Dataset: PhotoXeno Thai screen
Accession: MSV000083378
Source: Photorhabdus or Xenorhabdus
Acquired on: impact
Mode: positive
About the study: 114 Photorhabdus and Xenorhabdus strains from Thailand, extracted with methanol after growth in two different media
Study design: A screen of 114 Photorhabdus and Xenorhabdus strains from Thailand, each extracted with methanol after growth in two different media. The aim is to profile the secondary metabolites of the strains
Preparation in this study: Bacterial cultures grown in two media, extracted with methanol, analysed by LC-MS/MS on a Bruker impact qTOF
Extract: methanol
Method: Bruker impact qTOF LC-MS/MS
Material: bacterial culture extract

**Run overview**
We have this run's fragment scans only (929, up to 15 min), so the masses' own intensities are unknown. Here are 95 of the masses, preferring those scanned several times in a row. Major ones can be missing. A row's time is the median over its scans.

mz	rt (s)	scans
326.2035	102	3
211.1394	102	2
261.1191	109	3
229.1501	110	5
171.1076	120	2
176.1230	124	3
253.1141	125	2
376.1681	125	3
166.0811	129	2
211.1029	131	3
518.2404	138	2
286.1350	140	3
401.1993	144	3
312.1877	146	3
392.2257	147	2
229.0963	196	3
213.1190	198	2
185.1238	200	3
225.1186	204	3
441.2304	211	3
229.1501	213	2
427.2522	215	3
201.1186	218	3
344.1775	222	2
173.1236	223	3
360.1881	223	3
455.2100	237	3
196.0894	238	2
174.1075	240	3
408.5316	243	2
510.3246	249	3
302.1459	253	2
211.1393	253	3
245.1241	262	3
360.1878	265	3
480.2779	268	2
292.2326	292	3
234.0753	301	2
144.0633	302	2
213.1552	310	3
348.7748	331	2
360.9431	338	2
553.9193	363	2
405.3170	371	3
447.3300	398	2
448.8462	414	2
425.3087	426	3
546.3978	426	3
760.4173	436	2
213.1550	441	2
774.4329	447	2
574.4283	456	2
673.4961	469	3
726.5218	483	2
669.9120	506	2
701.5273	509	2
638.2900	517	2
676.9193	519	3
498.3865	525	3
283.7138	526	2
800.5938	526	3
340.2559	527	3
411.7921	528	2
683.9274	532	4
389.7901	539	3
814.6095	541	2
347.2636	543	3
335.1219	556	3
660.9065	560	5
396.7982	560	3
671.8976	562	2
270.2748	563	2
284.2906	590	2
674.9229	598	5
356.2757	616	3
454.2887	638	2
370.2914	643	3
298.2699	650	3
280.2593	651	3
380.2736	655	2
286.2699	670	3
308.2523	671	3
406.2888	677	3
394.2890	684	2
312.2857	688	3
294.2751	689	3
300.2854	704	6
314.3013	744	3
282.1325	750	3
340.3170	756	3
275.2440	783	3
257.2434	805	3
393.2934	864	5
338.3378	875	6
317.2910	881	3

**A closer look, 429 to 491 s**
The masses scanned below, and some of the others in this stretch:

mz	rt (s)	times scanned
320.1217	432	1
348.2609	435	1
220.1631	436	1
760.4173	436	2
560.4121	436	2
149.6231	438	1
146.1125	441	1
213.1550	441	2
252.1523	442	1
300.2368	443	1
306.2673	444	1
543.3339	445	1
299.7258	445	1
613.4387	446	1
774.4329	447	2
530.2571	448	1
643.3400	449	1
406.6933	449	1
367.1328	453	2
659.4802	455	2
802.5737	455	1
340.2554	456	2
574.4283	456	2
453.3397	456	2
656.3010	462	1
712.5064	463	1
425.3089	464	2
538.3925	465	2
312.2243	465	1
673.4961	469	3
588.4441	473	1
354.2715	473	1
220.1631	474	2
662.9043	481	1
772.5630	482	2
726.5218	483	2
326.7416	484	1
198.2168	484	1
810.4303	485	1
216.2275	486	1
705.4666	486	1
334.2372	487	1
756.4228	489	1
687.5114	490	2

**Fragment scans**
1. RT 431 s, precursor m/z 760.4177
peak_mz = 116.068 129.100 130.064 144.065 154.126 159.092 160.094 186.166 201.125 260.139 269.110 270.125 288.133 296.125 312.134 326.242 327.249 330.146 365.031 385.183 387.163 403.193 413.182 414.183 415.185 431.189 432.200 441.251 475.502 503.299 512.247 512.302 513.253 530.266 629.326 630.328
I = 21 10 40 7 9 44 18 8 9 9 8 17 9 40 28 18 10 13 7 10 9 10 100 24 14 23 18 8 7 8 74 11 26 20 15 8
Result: C37H58N7O10+; most likely C37H57N7O10 as [M+H]+. No structure assigned.

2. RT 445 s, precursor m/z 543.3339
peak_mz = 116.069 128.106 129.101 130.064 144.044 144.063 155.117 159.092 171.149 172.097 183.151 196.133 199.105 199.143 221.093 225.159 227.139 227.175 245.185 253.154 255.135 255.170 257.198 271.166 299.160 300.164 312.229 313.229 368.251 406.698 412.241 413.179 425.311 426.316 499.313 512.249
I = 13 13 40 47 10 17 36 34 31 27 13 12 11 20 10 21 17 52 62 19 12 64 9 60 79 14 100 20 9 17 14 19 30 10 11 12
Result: Low-mass fragments fit 116.069 C5H10NO2+.

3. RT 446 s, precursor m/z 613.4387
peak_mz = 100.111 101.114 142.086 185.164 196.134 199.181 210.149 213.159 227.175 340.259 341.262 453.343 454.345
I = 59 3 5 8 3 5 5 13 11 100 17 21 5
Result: Peaks explained: 227.175 C12H23N2O2+, 213.159 C11H21N2O2+, 100.111 C6H14N+. C34H57N6O4+; most likely C34H56N6O4 as [M+H]+. No structure assigned. Class: Carboxylic acids and derivatives.
Ranked candidates for C34H56N6O4 [M+H]+: CC(C)C(NC(=O)C(C(C)C)N(C)C)C(=O)N(C)C(C(=O)N(C)C(C(=O)NCCc1c[nH]c2ccccc12)C(C)C)C(C)C (in silico): 0.15; something else: 0.85

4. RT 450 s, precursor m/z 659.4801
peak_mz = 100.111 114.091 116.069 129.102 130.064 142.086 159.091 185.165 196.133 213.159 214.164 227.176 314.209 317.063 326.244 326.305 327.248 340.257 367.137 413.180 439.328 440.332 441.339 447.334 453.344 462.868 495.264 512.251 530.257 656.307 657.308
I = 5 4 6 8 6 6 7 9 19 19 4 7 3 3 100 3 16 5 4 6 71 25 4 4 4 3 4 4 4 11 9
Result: Assigned product ions: 213.159 C11H21N2O2+, 196.133 C11H18NO2+, 185.165 C10H21N2O+, 159.091 C10H11N2+, 142.086 C7H12NO2+, 116.069 C5H10NO2+. C36H63N6O5+; most likely C36H62N6O5 as [M+H]+. No structure assigned.
Ranked candidates for C36H62N6O5 [M+H]+: Rhabdopeptide M, CNC(C(=O)NC(C(=O)N(C)C(C(=O)N(C)C(C(=O)NC(C(=O)NCCc1ccccc1)C(C)C)C(C)C)C(C)C)C(C)C)C(C)C: 0.24; Rhabdopeptide N, CNC(C(=O)NC(C(=O)N(C)C(C(=O)NC(C(=O)N(C)C(C(=O)NCCc1ccccc1)C(C)C)C(C)C)C(C)C)C(C)C)C(C)C: 0.04; CC(C)C(N)C(=O)N(C)C(C(=O)N(C)C(C(=O)N(C)C(C(=O)NC(C(=O)NCCc1ccccc1)C(C)C)C(C)C)C(C)C)C(C)C (in silico): 0.03; something else: 0.69

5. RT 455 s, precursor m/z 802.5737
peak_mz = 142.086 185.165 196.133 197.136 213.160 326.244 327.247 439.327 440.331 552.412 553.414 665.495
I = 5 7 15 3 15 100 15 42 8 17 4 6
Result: Assigned product ions: 196.133 C11H18NO2+, 185.165 C10H21N2O+. Tentative composition C43H76N7O7+. Class: Carboxylic acids and derivatives.

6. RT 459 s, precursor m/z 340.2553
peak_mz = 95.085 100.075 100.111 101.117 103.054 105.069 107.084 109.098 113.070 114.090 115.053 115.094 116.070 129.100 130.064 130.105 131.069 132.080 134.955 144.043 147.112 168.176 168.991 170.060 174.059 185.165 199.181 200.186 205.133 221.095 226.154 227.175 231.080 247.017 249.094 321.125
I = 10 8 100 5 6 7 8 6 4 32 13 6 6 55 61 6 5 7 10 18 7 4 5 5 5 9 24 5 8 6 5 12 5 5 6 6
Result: Low-mass fragments fit 116.070 C5H10NO2+, 100.111 C6H14N+. Candidate ion formulas, none certain: C18H34N3O3+, score 0.18.

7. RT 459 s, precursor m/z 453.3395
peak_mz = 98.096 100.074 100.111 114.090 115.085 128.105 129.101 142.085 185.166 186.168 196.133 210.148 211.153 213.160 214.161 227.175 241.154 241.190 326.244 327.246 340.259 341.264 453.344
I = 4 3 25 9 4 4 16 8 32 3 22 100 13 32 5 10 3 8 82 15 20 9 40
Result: Assigned ions: 213.160 C11H21N2O2+, 210.148 C12H20NO2+, 196.133 C11H18NO2+, 185.166 C10H21N2O+, 114.090 C6H12NO+, 100.111 C6H14N+. Tentative composition C24H45N4O4+.

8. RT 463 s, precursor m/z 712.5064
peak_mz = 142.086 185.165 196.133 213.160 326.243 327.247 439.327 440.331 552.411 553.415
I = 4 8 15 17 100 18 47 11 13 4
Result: Fragments: 213.160 C11H21N2O2+, 196.133 C11H18NO2+. Tentatively Rhabdopeptide J, CNC(C(=O)NC(C(=O)N(C)C(C(=O)N(C)C(C(=O)N(C)C(C(=O)NCCc1c[nH]c2ccccc12)C(C)C)C(C)C)C(C)C)C(C)C)C(C)C or a related isomer (C39H65N7O5, [M+H]+). Class: Carboxylic acids and derivatives.
Ranked candidates for C39H65N7O5 [M+H]+: Rhabdopeptide J, CNC(C(=O)NC(C(=O)N(C)C(C(=O)N(C)C(C(=O)N(C)C(C(=O)NCCc1c[nH]c2ccccc12)C(C)C)C(C)C)C(C)C)C(C)C)C(C)C: 0.37; CC(C)C(N)C(=O)N(C)C(C(=O)N(C)C(C(=O)N(C)C(C(=O)N(C)C(C(=O)NCCc1c[nH]c2ccccc12)C(C)C)C(C)C)C(C)C)C(C)C (in silico): 0.03; something else: 0.60

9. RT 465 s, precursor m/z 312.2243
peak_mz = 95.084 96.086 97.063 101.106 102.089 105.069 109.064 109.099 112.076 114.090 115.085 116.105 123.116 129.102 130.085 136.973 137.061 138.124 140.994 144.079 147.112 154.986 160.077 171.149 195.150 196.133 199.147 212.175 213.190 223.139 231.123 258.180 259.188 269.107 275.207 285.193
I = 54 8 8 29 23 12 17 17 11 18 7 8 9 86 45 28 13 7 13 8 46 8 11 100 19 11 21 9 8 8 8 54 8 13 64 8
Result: Low-mass fragments fit 115.085 C5H11N2O+, 101.106 C5H13N2+.

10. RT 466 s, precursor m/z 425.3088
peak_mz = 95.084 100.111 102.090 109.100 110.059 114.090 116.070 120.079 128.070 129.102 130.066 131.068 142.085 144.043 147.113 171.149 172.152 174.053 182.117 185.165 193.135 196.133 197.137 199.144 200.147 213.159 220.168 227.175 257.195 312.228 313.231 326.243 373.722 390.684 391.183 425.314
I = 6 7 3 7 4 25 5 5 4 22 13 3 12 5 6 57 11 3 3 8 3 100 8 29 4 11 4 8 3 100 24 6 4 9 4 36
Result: Low-mass fragments fit 116.070 C5H10NO2+, 100.111 C6H14N+. Candidate ion formulas, none certain: C22H41N4O4+, score 0.09.

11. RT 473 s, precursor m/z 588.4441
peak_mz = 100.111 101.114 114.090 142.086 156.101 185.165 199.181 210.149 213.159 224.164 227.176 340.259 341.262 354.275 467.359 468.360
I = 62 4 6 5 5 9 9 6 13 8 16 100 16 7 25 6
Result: Assigned ions: 213.159 C11H21N2O2+, 199.181 C11H23N2O+, 185.165 C10H21N2O+, 100.111 C6H14N+. Tentatively CNC(C(=O)N(C)C(C(=O)N(C)C(C(=O)N(C)C(CC(C)C)C(=O)NCCc1ccccc1)C(C)C)C(C)C)C(C)C or a related isomer (C33H57N5O4, [M+H]+). Class: Carboxylic acids and derivatives.

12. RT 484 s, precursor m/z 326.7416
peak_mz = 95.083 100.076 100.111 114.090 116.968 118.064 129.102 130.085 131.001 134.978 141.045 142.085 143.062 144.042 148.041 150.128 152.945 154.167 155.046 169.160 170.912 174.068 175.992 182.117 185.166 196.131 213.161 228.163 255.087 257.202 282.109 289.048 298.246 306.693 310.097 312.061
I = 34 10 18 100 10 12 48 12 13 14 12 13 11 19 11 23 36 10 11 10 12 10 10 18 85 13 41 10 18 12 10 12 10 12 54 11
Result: Low-mass fragments fit 100.111 C6H14N+.

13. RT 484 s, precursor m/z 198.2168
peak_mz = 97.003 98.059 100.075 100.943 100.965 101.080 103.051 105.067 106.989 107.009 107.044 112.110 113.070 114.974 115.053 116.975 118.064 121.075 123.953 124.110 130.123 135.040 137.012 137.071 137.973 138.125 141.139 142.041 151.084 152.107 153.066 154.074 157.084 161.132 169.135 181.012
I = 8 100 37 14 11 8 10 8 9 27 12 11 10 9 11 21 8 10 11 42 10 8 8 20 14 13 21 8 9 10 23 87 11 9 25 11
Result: No annotation.

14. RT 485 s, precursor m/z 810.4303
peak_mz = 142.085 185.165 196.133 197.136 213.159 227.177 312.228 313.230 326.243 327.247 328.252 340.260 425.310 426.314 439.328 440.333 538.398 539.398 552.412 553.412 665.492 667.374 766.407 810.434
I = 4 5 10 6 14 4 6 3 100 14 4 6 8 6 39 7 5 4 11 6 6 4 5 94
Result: Tentative composition C39H61N7NaO10+. This ion alone may not settle the call.

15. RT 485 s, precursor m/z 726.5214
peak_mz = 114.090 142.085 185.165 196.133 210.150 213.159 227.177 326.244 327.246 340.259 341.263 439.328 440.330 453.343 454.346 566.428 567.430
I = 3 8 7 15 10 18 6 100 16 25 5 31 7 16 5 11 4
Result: Assigned ions: 227.177 C17H23+, 213.159 C11H21N2O2+, 210.150 C12H20NO2+, 196.133 C11H18NO2+, 185.165 C10H21N2O+, 142.085 C7H12NO2+. C40H68N7O5+; most likely C40H67N7O5 as [M+H]+. No structure assigned.

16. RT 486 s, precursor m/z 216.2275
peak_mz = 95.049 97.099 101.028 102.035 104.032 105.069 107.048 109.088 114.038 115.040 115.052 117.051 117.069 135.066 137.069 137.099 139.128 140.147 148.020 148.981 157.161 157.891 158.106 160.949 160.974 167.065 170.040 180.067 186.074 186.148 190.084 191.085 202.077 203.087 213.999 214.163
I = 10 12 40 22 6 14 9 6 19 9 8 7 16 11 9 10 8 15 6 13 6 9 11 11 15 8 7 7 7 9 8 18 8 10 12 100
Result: Unassigned.

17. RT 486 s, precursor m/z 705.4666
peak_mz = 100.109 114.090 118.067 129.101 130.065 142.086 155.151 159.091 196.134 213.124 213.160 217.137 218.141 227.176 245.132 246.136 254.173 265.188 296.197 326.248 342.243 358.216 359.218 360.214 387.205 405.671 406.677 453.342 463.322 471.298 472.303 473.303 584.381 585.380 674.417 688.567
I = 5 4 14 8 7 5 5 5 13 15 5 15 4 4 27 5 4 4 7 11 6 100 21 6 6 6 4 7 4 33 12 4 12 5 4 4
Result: Fragment formulas: 196.134 C11H18NO2+, 142.086 C7H12NO2+, 130.065 C9H8N+, 118.067 C5H12NS+. C37H65N6O5S+; most likely C37H64N6O5S as [M+H]+. No structure assigned. Class: Carboxylic acids and derivatives.

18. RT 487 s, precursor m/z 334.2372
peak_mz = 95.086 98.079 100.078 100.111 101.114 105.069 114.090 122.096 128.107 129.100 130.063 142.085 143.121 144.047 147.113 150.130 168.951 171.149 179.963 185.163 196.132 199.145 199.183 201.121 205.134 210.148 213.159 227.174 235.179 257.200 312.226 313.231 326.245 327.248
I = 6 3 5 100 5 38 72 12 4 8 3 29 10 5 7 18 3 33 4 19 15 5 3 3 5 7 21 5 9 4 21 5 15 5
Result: Fragments: 114.090 C6H12NO+, 100.111 C6H14N+. Tentative composition C20H32NO3+.

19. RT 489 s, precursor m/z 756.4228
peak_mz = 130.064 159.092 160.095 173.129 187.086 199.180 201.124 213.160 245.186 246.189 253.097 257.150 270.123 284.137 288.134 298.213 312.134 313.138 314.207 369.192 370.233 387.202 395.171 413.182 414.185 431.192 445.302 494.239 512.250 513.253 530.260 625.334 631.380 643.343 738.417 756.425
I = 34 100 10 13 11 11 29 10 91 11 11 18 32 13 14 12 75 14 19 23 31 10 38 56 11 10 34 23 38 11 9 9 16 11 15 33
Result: Mass differences fit H2O to 738.417. Fragments: 512.250 C26H34N5O6+, 159.092 C10H11N2+, 130.064 C9H8N+. Tentatively CCC(C)C1NC(=O)C(C(C)C)NC(=O)C(C(C)O)NC(=O)C(Cc2c[nH]c3ccccc23)NC(=O)C(NC(C)=O)C(C)OC(=O)C(CC(C)C)NC1=O or a related isomer (C38H57N7O9, [M+H]+). Class: Peptidomimetics.
Ranked candidates for C38H57N7O9 [M+H]+: CCC(C)C1NC(=O)C(C(C)C)NC(=O)C(C(C)O)NC(=O)C(Cc2c[nH]c3ccccc23)NC(=O)C(NC(C)=O)C(C)OC(=O)C(CC(C)C)NC1=O: 0.38; something else: 0.62

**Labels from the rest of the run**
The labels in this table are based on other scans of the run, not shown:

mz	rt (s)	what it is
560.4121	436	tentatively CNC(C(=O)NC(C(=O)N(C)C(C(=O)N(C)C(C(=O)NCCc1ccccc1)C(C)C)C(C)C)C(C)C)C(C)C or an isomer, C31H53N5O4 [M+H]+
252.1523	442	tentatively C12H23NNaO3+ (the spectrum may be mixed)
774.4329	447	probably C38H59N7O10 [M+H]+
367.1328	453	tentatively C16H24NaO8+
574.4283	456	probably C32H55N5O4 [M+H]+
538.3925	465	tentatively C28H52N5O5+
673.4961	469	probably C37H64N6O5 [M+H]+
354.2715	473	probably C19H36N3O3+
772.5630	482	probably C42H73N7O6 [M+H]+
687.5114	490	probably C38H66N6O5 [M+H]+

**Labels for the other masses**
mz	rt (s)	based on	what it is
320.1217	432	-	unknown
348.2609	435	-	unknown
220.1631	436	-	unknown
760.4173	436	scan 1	probably C37H57N7O10 [M+H]+
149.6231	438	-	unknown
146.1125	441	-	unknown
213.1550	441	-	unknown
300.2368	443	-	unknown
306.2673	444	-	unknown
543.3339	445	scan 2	unknown
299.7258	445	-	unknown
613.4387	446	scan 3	probably C34H56N6O4 [M+H]+
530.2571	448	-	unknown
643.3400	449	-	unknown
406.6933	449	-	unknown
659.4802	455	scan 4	probably C36H62N6O5 [M+H]+
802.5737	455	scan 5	tentatively C43H76N7O7+
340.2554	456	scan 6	unknown
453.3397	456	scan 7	tentatively C24H45N4O4+
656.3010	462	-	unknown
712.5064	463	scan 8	tentatively Rhabdopeptide J or an isomer, C39H65N7O5 [M+H]+
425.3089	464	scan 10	unknown
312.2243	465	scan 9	unknown
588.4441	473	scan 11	tentatively CNC(C(=O)N(C)C(C(=O)N(C)C(C(=O)N(C)C(CC(C)C)C(=O)NCCc1ccccc1)C(C)C)C(C)C)C(C)C or an isomer, C33H57N5O4 [M+H]+
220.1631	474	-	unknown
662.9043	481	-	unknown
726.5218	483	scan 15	probably C40H67N7O5 [M+H]+
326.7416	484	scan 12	unknown
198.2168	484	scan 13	unknown
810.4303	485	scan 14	tentatively C39H61N7NaO10+
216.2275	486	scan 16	unknown
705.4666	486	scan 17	probably C37H64N6O5S [M+H]+
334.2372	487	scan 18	tentatively C20H32NO3+
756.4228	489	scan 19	tentatively CCC(C)C1NC(=O)C(C(C)C)NC(=O)C(C(C)O)NC(=O)C(Cc2c[nH]c3ccccc23)NC(=O)C(NC(C)=O)C(C)OC(=O)C(CC(C)C)NC1=O or an isomer, C38H57N7O9 [M+H]+